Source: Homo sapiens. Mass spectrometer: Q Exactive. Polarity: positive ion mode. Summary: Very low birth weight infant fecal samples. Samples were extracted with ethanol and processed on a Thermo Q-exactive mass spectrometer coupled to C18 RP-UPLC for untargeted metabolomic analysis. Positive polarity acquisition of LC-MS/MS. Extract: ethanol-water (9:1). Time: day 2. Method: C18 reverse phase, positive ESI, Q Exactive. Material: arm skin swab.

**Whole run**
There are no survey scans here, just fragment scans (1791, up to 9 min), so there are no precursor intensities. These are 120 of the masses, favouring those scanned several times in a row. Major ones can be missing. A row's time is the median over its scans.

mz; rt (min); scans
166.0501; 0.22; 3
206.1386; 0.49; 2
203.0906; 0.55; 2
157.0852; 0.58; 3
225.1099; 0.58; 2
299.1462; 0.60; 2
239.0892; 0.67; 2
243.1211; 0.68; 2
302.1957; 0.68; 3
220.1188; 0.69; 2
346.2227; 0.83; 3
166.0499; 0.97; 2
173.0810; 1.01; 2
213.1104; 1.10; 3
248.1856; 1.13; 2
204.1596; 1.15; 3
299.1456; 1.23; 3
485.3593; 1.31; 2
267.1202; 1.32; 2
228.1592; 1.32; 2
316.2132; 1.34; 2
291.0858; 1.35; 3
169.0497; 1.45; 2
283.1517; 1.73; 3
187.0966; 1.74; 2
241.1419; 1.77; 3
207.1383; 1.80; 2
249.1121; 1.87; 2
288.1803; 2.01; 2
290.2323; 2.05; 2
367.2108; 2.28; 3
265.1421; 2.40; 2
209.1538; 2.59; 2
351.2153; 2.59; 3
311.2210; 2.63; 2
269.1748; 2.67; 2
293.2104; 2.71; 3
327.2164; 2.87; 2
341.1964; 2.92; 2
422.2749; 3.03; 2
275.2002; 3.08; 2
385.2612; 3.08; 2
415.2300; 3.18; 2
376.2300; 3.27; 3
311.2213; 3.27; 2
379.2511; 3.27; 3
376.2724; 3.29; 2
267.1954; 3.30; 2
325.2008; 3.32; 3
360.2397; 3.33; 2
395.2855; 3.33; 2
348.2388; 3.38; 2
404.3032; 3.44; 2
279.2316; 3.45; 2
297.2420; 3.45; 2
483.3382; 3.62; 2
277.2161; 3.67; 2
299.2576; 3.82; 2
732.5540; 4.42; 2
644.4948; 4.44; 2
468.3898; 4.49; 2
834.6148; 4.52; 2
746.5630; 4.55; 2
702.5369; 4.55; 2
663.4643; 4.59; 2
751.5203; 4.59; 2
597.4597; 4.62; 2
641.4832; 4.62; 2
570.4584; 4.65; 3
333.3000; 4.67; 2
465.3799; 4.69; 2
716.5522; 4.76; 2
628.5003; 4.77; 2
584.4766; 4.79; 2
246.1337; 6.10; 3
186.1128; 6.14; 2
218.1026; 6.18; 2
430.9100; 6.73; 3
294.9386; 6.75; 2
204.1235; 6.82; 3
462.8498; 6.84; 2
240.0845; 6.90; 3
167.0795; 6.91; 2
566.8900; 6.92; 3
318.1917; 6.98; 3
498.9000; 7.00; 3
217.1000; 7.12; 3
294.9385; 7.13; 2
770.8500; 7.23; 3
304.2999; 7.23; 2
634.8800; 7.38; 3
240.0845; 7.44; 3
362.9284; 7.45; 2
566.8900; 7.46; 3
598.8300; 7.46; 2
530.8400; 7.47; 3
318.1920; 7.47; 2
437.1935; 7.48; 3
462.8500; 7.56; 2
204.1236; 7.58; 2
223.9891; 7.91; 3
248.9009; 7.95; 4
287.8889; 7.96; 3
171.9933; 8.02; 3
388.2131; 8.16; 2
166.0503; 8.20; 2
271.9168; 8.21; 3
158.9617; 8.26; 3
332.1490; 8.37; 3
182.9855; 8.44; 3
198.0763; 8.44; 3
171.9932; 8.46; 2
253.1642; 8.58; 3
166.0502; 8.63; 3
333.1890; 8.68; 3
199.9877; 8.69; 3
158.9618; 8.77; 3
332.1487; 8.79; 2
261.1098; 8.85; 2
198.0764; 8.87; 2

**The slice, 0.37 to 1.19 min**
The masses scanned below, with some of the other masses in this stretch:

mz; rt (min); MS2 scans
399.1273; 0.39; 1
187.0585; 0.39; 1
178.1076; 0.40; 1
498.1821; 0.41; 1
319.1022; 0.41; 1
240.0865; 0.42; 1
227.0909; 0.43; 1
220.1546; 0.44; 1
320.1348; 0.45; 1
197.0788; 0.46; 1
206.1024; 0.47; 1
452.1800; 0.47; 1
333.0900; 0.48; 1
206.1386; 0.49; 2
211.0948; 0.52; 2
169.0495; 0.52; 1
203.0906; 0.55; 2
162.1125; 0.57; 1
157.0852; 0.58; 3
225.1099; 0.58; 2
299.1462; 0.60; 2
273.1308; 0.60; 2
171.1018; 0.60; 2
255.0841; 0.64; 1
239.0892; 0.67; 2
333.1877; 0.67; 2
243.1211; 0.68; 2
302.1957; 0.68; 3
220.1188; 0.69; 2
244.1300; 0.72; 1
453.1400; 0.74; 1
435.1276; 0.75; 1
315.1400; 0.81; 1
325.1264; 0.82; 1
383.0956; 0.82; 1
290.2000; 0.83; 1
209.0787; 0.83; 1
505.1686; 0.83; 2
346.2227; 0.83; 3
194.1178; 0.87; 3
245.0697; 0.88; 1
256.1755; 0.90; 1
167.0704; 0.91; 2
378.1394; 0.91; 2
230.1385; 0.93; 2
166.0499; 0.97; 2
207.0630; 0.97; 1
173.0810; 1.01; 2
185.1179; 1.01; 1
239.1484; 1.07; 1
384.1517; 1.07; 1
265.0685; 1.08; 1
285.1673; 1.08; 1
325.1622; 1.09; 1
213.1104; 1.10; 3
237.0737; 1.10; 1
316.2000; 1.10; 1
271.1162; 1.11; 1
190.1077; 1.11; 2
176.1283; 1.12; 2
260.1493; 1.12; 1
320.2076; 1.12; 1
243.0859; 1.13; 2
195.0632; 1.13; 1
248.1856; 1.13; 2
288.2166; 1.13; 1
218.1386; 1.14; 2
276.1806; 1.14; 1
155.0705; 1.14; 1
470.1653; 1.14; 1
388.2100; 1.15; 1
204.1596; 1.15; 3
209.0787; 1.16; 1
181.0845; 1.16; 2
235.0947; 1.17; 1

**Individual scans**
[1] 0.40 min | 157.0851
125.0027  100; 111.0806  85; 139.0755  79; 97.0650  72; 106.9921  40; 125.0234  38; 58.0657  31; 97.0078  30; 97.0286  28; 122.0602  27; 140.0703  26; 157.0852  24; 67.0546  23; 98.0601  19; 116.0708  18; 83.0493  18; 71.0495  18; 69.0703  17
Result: Ion C8H13O3+, likely [M+H]+ of C8H12O3; structure open.
Ranked candidates for C8H12O3 [M+H]+: 6-(2-oxopropyl)oxan-2-one, CC(=O)CC1CCCC(=O)O1 7%; 5-butanoyloxolan-2-one, CCCC(=O)C1CCC(=O)O1 5%; 3-(3-oxobutyl)oxolan-2-one, CC(=O)CCC1CCOC1=O 3%; not listed 85%
Fragment ions: 67.0546 C5H7+; 69.0703 C5H9+; 71.0495 C4H7O+; 83.0493 C5H7O+; 97.0286 C5H5O2+; 97.0650 C6H9O+; 111.0806 C7H11O+; 139.0755 C8H11O2+; 157.0852 precursor

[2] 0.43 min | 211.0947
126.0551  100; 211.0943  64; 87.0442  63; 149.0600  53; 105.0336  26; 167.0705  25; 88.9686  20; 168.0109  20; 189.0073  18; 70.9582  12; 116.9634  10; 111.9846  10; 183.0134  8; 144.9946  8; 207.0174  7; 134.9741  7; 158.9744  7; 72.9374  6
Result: The ion is C9H16NaO4+. Another ion of the same compound would help confirm this.

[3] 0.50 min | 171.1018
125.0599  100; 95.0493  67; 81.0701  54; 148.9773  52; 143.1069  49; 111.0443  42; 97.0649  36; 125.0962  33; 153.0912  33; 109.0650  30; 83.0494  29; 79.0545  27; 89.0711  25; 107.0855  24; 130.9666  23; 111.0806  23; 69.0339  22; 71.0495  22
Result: The ion is C9H15O3+.
Fragment ions: 69.0339 C4H5O+; 71.0495 C4H7O+; 79.0545 C6H7+; 81.0701 C6H9+; 83.0494 C5H7O+; 95.0493 C6H7O+; 97.0649 C6H9O+; 107.0855 C8H11+; 109.0650 C7H9O+; 111.0443 C6H7O2+; 111.0806 C7H11O+; 125.0599 C7H9O2+; 125.0962 C8H13O+; 143.1069 C8H15O2+; 153.0912 C9H13O2+

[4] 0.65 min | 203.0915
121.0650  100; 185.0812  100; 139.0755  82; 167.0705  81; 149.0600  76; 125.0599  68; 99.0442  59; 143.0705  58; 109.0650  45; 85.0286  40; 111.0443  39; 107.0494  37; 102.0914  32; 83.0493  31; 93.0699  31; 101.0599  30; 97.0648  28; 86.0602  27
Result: The ion is C9H15O5+.
Fragment ions: 83.0493 C5H7O+; 85.0286 C4H5O2+; 93.0699 C7H9+; 97.0648 C6H9O+; 99.0442 C5H7O2+; 101.0599 C5H9O2+; 107.0494 C7H7O+; 109.0650 C7H9O+; 111.0443 C6H7O2+; 121.0650 C8H9O+; 125.0599 C7H9O2+; 139.0755 C8H11O2+; 143.0705 C7H11O3+; 149.0600 C9H9O2+; 167.0705 C9H11O3+; 185.0812 C9H13O4+

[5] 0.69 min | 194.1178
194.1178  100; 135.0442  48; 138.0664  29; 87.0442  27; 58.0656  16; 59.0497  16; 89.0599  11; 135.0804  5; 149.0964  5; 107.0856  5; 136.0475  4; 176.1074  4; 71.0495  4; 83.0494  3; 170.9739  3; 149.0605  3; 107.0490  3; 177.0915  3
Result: The ion is C11H16NO2+.
Fragment ions: 58.0656 C3H8N+; 59.0497 C3H7O+; 71.0495 C4H7O+; 83.0494 C5H7O+; 87.0442 C4H7O2+; 107.0490 C7H7O+; 107.0856 C8H11+; 135.0442 C8H7O2+; 135.0804 C9H11O+; 149.0605 C9H9O2+; 149.0964 C10H13O+; 176.1074 C11H14NO+; 177.0915 C11H13O2+; 194.1178 precursor

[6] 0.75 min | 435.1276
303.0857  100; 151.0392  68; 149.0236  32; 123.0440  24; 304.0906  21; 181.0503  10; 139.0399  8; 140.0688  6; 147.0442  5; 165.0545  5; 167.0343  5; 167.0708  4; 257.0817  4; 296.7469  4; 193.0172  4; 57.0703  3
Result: Ion C21H23O10+, likely [M+H]+ of C21H22O10; structure open.
Ranked candidates for C21H22O10 [M+H]+: OCC1OC2(Cc3c(cc(O)c4c3OC(c3ccc(O)c(O)c3)C(O)C4)O2)C(O)C1O 10%; Oc1ccc(C2Oc3c(c(O)cc4c3CC3(OCC(O)C(O)C3O)O4)CC2O)cc1O 8%; not listed 82%
Fragment ions: 123.0440 C7H7O2+; 139.0399 C7H7O3+; 147.0442 C9H7O2+; 149.0236 C8H5O3+; 151.0392 C8H7O3+; 165.0545 C9H9O3+; 167.0343 C8H7O4+; 167.0708 C9H11O3+; 181.0503 C9H9O4+; 257.0817 C15H13O4+; 303.0857 C16H15O6+

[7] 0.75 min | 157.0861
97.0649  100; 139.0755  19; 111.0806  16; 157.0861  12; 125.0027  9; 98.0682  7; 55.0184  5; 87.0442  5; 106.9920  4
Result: The ion is C8H13O3+.
Fragment ions: 55.0184 C3H3O+; 87.0442 C4H7O2+; 97.0649 C6H9O+; 111.0806 C7H11O+; 139.0755 C8H11O2+; 157.0861 precursor

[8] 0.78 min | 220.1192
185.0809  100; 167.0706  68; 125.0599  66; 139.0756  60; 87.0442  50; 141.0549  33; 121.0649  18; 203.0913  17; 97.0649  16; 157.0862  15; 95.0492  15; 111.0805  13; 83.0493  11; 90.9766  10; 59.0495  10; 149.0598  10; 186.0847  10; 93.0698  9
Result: Ion C9H18NO5+, likely [M+NH4]+ of C9H14O5; structure open.
Fragment ions: 59.0495 C3H7O+; 83.0493 C5H7O+; 87.0442 C4H7O2+; 93.0698 C7H9+; 95.0492 C6H7O+; 97.0649 C6H9O+; 111.0805 C7H11O+; 121.0649 C8H9O+; 125.0599 C7H9O2+; 139.0756 C8H11O2+; 141.0549 C7H9O3+; 149.0598 C9H9O2+; 157.0862 C8H13O3+; 167.0706 C9H11O3+; 185.0809 C9H13O4+; 203.0913 C9H15O5+

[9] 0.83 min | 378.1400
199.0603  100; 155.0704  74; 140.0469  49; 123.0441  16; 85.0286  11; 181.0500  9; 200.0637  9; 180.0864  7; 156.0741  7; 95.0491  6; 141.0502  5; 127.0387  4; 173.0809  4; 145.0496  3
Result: Glucosyringic acid, COc1cc(C(=O)O)cc(OC)c1OC1OC(CO)C(O)C(O)C1O or a close isomer (C15H20O10, [M+NH4]+).
Ranked candidates for C15H20O10 [M+NH4]+: Glucosyringic acid, COc1cc(C(=O)O)cc(OC)c1OC1OC(CO)C(O)C(O)C1O 40%; Benzoic acid + 1O, 2MeO, O-Hex, COc1cc(C(=O)OC2OC(CO)C(O)C(O)C2O)cc(OC)c1O 12%; not listed 48%
Fragment ions: 85.0286 C4H5O2+; 95.0491 C6H7O+; 123.0441 C7H7O2+; 127.0387 C6H7O3+; 140.0469 C7H8O3+•; 155.0704 C8H11O3+; 180.0864 C6H14NO5+; 181.0500 C9H9O4+; 199.0603 C9H11O5+

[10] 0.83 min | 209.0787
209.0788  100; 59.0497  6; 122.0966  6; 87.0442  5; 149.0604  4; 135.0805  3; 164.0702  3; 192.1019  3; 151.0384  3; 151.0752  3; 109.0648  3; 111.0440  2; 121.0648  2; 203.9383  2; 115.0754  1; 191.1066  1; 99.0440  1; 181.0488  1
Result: Ion C9H14NaO4+, likely [M+Na]+ of C9H14O4; structure open. Another ion of the same compound would help confirm this.
Fragment ions: 59.0497 C3H7O+; 87.0442 C4H7O2+; 99.0440 C5H7O2+; 109.0648 C7H9O+; 111.0440 C6H7O2+; 115.0754 C6H11O2+; 121.0648 C8H9O+; 135.0805 C9H11O+; 149.0604 C9H9O2+; 151.0752 C9H11O2+; 209.0788 precursor

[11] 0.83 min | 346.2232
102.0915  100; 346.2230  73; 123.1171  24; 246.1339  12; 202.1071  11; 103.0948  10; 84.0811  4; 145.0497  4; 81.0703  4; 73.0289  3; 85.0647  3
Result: Ion C17H32NO6+, likely [M+H]+ of C17H31NO6; structure open.
Ranked candidates for C17H31NO6 [M+H]+: CC1(C)CC(OC(=O)CCC(=O)OCCO)CC(C)(C)N1CCO (in silico) 16%; CC1(C)CC(OCCOC(=O)CCC(=O)O)CC(C)(C)N1CCO (in silico) 5%; not listed 79%
Fragment ions: 84.0811 C5H10N+; 102.0915 C5H12NO+; 123.1171 C9H15+; 202.1071 C9H16NO4+; 246.1339 C11H20NO5+; 346.2230 precursor

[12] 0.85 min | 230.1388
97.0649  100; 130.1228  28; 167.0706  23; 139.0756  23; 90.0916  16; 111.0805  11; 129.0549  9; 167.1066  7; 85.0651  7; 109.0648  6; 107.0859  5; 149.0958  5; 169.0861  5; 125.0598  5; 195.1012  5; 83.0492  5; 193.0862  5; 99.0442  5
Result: The ion is C11H20NO4+.
Fragment ions: 83.0492 C5H7O+; 85.0651 C5H9O+; 97.0649 C6H9O+; 99.0442 C5H7O2+; 107.0859 C8H11+; 109.0648 C7H9O+; 111.0805 C7H11O+; 125.0598 C7H9O2+; 129.0549 C6H9O3+; 139.0756 C8H11O2+; 149.0958 C10H13O+; 167.0706 C9H11O3+; 167.1066 C10H15O2+; 169.0861 C9H13O3+; 195.1012 C11H15O3+

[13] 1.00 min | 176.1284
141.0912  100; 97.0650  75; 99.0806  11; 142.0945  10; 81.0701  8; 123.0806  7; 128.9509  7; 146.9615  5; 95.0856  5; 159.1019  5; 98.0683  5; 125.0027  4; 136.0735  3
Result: Ion C8H18NO3+, likely [M+NH4]+ of C8H14O3; structure open.
Ranked candidates for C8H14O3 [M+NH4]+: 5-ethyl-5-[(1R)-1-hydroxyethyl]oxolan-2-one, CCC1(C(C)O)CCC(=O)O1 5%; 4-ethyl-5-oxohexanoic acid, CCC(CCC(=O)O)C(C)=O 5%; 6-(1-hydroxyethyl)-5-methyloxan-2-one, CC(O)C1OC(=O)CCC1C 4%; not listed 86%
Fragment ions: 81.0701 C6H9+; 95.0856 C7H11+; 97.0650 C6H9O+; 99.0806 C6H11O+; 123.0806 C8H11O+; 141.0912 C8H13O2+; 159.1019 C8H15O3+

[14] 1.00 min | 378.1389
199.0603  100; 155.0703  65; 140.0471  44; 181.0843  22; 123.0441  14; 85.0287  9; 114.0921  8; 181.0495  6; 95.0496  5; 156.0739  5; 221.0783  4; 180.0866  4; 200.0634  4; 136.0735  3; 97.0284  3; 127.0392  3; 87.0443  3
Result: The ion is C15H24NO10+. Class: Tannins.
Fragment ions: 85.0287 C4H5O2+; 95.0496 C6H7O+; 123.0441 C7H7O2+; 140.0471 C7H8O3+•; 155.0703 C8H11O3+; 180.0866 C6H14NO5+; 181.0495 C9H9O4+; 199.0603 C9H11O5+

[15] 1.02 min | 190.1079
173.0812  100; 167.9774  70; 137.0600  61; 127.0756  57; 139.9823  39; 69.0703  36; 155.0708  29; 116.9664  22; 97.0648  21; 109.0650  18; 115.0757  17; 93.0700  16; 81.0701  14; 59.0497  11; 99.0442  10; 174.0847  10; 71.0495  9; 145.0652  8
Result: Ion C8H16NO4+, likely [M+NH4]+ of C8H12O4; structure open.
Fragment ions: 59.0497 C3H7O+; 69.0703 C5H9+; 71.0495 C4H7O+; 81.0701 C6H9+; 93.0700 C7H9+; 97.0648 C6H9O+; 99.0442 C5H7O2+; 109.0650 C7H9O+; 115.0757 C6H11O2+; 127.0756 C7H11O2+; 137.0600 C8H9O2+; 155.0708 C8H11O3+; 173.0812 C8H13O4+

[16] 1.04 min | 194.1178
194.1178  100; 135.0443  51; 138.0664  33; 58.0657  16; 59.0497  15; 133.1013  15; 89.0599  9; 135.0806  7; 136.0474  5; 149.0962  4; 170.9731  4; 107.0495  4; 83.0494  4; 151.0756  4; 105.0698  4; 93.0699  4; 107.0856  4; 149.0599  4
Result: The ion is C11H16NO2+.
Fragment ions: 58.0657 C3H8N+; 59.0497 C3H7O+; 83.0494 C5H7O+; 93.0699 C7H9+; 105.0698 C8H9+; 107.0495 C7H7O+; 107.0856 C8H11+; 133.1013 C10H13+; 135.0443 C8H7O2+; 135.0806 C9H11O+; 149.0599 C9H9O2+; 149.0962 C10H13O+; 151.0756 C9H11O2+; 194.1178 precursor

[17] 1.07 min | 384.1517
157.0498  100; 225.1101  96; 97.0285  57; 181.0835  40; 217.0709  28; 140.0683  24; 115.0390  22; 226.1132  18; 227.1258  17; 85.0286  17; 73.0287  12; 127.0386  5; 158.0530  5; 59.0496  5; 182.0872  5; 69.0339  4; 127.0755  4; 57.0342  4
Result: Ion C14H26NO11+, likely [M+NH4]+ of C14H22O11; structure open.
Fragment ions: 59.0496 C3H7O+; 69.0339 C4H5O+; 73.0287 C3H5O2+; 85.0286 C4H5O2+; 97.0285 C5H5O2+; 115.0390 C5H7O3+; 127.0386 C6H7O3+; 157.0498 C7H9O4+; 217.0709 C9H13O6+

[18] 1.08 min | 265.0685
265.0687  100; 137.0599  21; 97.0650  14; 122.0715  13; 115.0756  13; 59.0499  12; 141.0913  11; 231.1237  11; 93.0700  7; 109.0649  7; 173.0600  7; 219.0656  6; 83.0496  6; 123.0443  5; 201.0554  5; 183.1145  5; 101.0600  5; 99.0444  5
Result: Best ion formula, uncertain: C11H14NaO6+.
Ranked candidates for C11H14O6 [M+Na]+: diethyl 4-hydroxy-5-oxocyclopent-3-ene-1,3-dicarboxylate, CCOC(=O)C1=C(O)C(=O)C(C(=O)OCC)C1 10%; diethyl 4,5-dioxocyclopentane-1,3-dicarboxylate, CCOC(=O)C1CC(C(=O)OCC)C(=O)C1=O 6%; diethyl 2,4-dioxocyclopentane-1,3-dicarboxylate, CCOC(=O)C1CC(=O)C(C(=O)OCC)C1=O 4%; not listed 80%
Fragment ions: 59.0499 C3H7O+; 83.0496 C5H7O+; 93.0700 C7H9+; 97.0650 C6H9O+; 99.0444 C5H7O2+; 101.0600 C5H9O2+; 109.0649 C7H9O+; 115.0756 C6H11O2+; 123.0443 C7H7O2+; 137.0599 C8H9O2+; 141.0913 C8H13O2+; 173.0600 C11H9O2+; 265.0687 precursor

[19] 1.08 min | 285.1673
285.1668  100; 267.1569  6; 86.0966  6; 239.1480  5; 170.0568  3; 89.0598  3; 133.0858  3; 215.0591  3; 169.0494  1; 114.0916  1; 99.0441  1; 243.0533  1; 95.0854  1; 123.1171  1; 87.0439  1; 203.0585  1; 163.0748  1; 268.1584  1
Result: Losses from the precursor: H2O to 267.1569. Small ions: 123.1171 C9H15+, 114.0916 C6H12NO+, 95.0854 C7H11+, 89.0598 C4H9O2+, 87.0439 C4H7O2+, 86.0966 C5H12N+. Often a marker: 89.0598 (polyethylene glycol unit), 86.0966 (leucine or isoleucine immonium); isomers are possible.

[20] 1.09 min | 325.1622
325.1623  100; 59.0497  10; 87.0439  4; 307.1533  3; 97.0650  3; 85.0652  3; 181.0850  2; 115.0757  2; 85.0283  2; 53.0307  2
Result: Ion C15H26NaO6+, likely [M+Na]+ of C15H26O6; structure open.
Fragment ions: 59.0497 C3H7O+; 85.0283 C4H5O2+; 85.0652 C5H9O+; 87.0439 C4H7O2+; 97.0650 C6H9O+; 115.0757 C6H11O2+; 307.1533 C15H24NaO5+; 325.1623 precursor

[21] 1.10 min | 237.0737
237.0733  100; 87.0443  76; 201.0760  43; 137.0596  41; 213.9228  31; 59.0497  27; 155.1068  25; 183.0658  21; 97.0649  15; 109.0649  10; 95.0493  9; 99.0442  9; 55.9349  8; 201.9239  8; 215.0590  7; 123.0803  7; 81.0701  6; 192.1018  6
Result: Ion C10H14NaO5+, likely [M+Na]+ of C10H14O5; structure open. A better scan would help confirm this.
Fragment ions: 59.0497 C3H7O+; 81.0701 C6H9+; 87.0443 C4H7O2+; 95.0493 C6H7O+; 97.0649 C6H9O+; 99.0442 C5H7O2+; 109.0649 C7H9O+; 123.0803 C8H11O+; 137.0596 C8H9O2+; 183.0658 C9H11O4+; 201.0760 C9H13O5+; 237.0733 precursor

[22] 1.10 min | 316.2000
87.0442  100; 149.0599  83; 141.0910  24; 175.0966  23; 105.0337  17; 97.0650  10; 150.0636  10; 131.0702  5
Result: Small ions: 97.0650 C6H9O+, 87.0442 C4H7O2+.

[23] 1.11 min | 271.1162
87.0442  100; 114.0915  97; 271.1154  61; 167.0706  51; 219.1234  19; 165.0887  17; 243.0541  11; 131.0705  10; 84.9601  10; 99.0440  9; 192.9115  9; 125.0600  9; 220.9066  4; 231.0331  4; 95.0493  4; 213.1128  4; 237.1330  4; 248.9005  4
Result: Best ion formula, uncertain: C11H20NaO6+. Another ion of the same compound would help confirm this.
Fragment ions: 87.0442 C4H7O2+; 99.0440 C5H7O2+; 125.0600 C7H9O2+; 131.0705 C6H11O3+; 165.0887 C8H14NaO2+; 167.0706 C9H11O3+; 219.1234 C10H19O5+; 271.1154 precursor

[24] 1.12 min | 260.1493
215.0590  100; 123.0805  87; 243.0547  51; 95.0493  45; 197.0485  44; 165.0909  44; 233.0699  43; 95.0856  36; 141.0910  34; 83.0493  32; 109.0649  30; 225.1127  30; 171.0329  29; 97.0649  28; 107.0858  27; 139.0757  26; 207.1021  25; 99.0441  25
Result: Ion C12H22NO5+, likely [M+NH4]+ of C12H18O5; structure open.
Fragment ions: 83.0493 C5H7O+; 95.0493 C6H7O+; 95.0856 C7H11+; 97.0649 C6H9O+; 99.0441 C5H7O2+; 107.0858 C8H11+; 109.0649 C7H9O+; 123.0805 C8H11O+; 139.0757 C8H11O2+; 141.0910 C8H13O2+; 165.0909 C10H13O2+; 207.1021 C12H15O3+; 225.1127 C12H17O4+

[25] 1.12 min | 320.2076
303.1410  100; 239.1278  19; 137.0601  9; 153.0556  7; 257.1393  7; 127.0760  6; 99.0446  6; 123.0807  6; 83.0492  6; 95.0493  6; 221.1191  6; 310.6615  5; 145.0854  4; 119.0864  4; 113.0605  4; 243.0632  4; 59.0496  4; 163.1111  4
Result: Elutes with scan 20, and together they fit one molecule, C15H26O6, as [M+Na]+ there and [M+NH4]+ here. That would make the ion C15H30NO6+.

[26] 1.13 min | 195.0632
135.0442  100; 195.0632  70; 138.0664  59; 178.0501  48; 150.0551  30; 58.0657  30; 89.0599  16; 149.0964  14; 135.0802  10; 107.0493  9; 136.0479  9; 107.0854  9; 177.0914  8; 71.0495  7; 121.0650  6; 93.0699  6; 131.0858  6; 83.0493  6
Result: Appears at about the same time as scan 15, and together they fit one molecule, C8H12O4, as [M+NH4]+ there and [M+Na]+ here. So this ion is probably C8H12NaO4+.

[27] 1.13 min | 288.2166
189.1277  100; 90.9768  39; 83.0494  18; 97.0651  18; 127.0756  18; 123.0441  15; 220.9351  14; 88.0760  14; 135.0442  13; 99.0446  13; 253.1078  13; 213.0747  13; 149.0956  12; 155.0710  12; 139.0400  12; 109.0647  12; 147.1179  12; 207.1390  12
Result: Best ion formula, uncertain: C15H30NO4+. A better scan would help confirm this.
Fragment ions: 83.0494 C5H7O+; 88.0760 C4H10NO+; 97.0651 C6H9O+; 99.0446 C5H7O2+; 109.0647 C7H9O+; 123.0441 C7H7O2+; 127.0756 C7H11O2+; 135.0442 C8H7O2+; 139.0400 C7H7O3+; 147.1179 C11H15+; 149.0956 C10H13O+; 155.0710 C8H11O3+; 189.1277 C13H17O+; 207.1390 C13H19O2+

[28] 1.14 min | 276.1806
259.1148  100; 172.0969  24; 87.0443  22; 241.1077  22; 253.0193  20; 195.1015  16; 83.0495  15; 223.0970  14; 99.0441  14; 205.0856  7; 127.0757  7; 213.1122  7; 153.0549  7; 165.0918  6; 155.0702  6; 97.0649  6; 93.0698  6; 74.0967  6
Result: Best ion formula, uncertain: C13H26NO5+. A better scan would help confirm this.

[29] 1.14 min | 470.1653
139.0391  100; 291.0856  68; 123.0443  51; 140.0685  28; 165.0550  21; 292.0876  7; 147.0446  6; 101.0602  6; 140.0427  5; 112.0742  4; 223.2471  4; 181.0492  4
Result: [M+NH4]+ of C21H24O11; a weak lead is Catechin 7-O-glucopyranoside, OCC1OC(Oc2cc(O)c3c(c2)OC(c2ccc(O)c(O)c2)C(O)C3)C(O)C(O)C1O or something close to it.
Ranked candidates for C21H24O11 [M+NH4]+: Catechin 7-O-glucopyranoside, OCC1OC(Oc2cc(O)c3c(c2)OC(c2ccc(O)c(O)c2)C(O)C3)C(O)C(O)C1O 38%; Catechin 3-O-glucose, OCC1OC(OC2Cc3c(O)cc(O)cc3OC2c2ccc(O)c(O)c2)C(O)C(O)C1O 11%; Catechin-5-O-glucoside, OCC1OC(Oc2cc(O)cc3c2CC(O)C(c2ccc(O)c(O)c2)O3)C(O)C(O)C1O 10%; Catechin 3'-glucoside, OCC1OC(Oc2cc(C3Oc4cc(O)cc(O)c4CC3O)ccc2O)C(O)C(O)C1O 4%; Catechin 4'-O-glucopyranoside, OCC1OC(Oc2ccc(C3Oc4cc(O)cc(O)c4CC3O)cc2O)C(O)C(O)C1O 4%; not listed 33%
Fragment ions: 101.0602 C5H9O2+; 123.0443 C7H7O2+; 139.0391 C7H7O3+; 147.0446 C9H7O2+; 165.0550 C9H9O3+; 181.0492 C9H9O4+; 291.0856 C15H15O6+

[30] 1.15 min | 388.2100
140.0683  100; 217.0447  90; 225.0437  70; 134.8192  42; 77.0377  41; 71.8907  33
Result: Best ion formula, uncertain: C22H30NO5+. A better scan would help confirm this. Much of the strong signal is not assigned to this ion.

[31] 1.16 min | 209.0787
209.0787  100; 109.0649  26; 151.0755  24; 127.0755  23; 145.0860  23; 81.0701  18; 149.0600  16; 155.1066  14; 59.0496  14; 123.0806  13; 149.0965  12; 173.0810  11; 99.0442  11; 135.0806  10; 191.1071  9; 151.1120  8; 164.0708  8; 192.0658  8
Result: Ion C9H14NaO4+, likely [M+Na]+ of C9H14O4; structure open. Another ion of the same compound would help confirm this.
Fragment ions: 59.0496 C3H7O+; 81.0701 C6H9+; 99.0442 C5H7O2+; 109.0649 C7H9O+; 123.0806 C8H11O+; 127.0755 C7H11O2+; 135.0806 C9H11O+; 145.0860 C7H13O3+; 149.0600 C9H9O2+; 151.0755 C9H11O2+; 173.0810 C8H13O4+; 209.0787 precursor

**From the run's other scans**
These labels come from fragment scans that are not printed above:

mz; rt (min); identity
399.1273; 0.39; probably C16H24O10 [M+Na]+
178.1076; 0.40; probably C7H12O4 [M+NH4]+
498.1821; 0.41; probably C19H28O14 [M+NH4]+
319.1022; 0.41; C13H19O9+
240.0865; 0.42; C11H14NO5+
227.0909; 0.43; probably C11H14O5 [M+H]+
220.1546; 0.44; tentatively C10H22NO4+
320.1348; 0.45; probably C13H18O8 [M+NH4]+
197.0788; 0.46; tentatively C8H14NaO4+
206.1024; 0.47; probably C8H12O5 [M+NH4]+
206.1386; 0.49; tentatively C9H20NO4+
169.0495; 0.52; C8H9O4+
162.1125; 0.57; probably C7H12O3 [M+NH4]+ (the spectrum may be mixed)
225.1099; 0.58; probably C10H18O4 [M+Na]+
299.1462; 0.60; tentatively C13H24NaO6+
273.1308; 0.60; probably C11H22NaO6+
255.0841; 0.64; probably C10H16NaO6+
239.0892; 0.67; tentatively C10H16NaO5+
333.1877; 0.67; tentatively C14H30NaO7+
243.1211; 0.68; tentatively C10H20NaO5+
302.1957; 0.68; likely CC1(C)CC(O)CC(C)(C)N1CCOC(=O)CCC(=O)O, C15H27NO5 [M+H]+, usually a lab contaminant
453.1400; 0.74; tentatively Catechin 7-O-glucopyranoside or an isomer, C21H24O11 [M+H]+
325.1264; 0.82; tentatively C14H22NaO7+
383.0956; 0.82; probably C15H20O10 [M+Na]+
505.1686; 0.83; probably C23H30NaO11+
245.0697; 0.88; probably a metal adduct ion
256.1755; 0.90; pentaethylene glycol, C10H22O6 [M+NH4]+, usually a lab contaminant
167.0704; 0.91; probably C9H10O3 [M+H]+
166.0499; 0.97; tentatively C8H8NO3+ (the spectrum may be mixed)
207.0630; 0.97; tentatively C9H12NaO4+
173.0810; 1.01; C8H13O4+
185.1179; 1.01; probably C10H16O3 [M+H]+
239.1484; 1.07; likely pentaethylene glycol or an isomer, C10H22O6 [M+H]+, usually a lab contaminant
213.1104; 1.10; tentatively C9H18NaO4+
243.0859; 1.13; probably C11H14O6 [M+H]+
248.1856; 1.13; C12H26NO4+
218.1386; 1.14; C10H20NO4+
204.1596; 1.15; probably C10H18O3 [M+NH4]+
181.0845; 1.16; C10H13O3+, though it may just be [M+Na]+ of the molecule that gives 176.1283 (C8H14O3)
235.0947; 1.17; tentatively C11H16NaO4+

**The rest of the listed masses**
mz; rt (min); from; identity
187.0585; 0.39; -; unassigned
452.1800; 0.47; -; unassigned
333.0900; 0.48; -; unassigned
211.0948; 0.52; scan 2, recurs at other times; probably C9H16NaO4+ (perhaps background, or a peak's tail)
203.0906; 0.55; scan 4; C9H15O5+
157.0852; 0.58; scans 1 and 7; probably C8H12O3 [M+H]+
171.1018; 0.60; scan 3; C9H15O3+
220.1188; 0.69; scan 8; probably C9H14O5 [M+NH4]+
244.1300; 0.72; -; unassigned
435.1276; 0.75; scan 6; probably C21H22O10 [M+H]+
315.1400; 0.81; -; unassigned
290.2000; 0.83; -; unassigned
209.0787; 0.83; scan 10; probably C9H14O4 [M+Na]+
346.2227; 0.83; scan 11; probably C17H31NO6 [M+H]+
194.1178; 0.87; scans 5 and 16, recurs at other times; C11H16NO2+ (perhaps background, or a peak's tail)
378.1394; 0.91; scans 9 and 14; Glucosyringic acid or an isomer, C15H20O10 [M+NH4]+
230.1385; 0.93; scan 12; C11H20NO4+
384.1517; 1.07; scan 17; probably C14H22O11 [M+NH4]+
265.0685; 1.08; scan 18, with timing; probably [M+Na]+ of the molecule that gives 243.0859 (C11H14O6)
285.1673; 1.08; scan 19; unassigned
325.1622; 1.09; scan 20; probably C15H26O6 [M+Na]+
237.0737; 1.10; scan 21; probably C10H14O5 [M+Na]+
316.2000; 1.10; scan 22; unassigned
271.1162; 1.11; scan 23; tentatively C11H20NaO6+
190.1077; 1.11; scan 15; probably C8H12O4 [M+NH4]+
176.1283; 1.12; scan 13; probably C8H14O3 [M+NH4]+
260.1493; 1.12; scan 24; probably C12H18O5 [M+NH4]+
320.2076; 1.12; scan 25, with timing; probably [M+NH4]+ of the molecule that gives 325.1622 (C15H26O6)
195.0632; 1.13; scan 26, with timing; probably [M+Na]+ of the molecule that gives 190.1077 (C8H12O4)
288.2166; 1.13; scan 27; tentatively C15H30NO4+
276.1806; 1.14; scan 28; tentatively C13H26NO5+
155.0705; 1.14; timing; probably [M+H-H2O]+ of the molecule that gives 190.1077 (C8H12O4)
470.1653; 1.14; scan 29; tentatively Catechin 7-O-glucopyranoside or an isomer, C21H24O11 [M+NH4]+
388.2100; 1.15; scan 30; tentatively C22H30NO5+ (the spectrum may be mixed)
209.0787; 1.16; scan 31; probably C9H14O4 [M+Na]+

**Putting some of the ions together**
- At 1.09 min, 2 masses probably come from one molecule, C15H26O6: 325.1622 [M+Na]+ and 320.2076 [M+NH4]+.
- At 1.11 min, 3 masses probably come from one molecule, C8H12O4: 190.1077 [M+NH4]+, 195.0632 [M+Na]+ and 155.0705 [M+H-H2O]+.
- At 1.13 min, 2 masses probably come from one molecule, C11H14O6: 243.0859 [M+H]+ and 265.0685 [M+Na]+.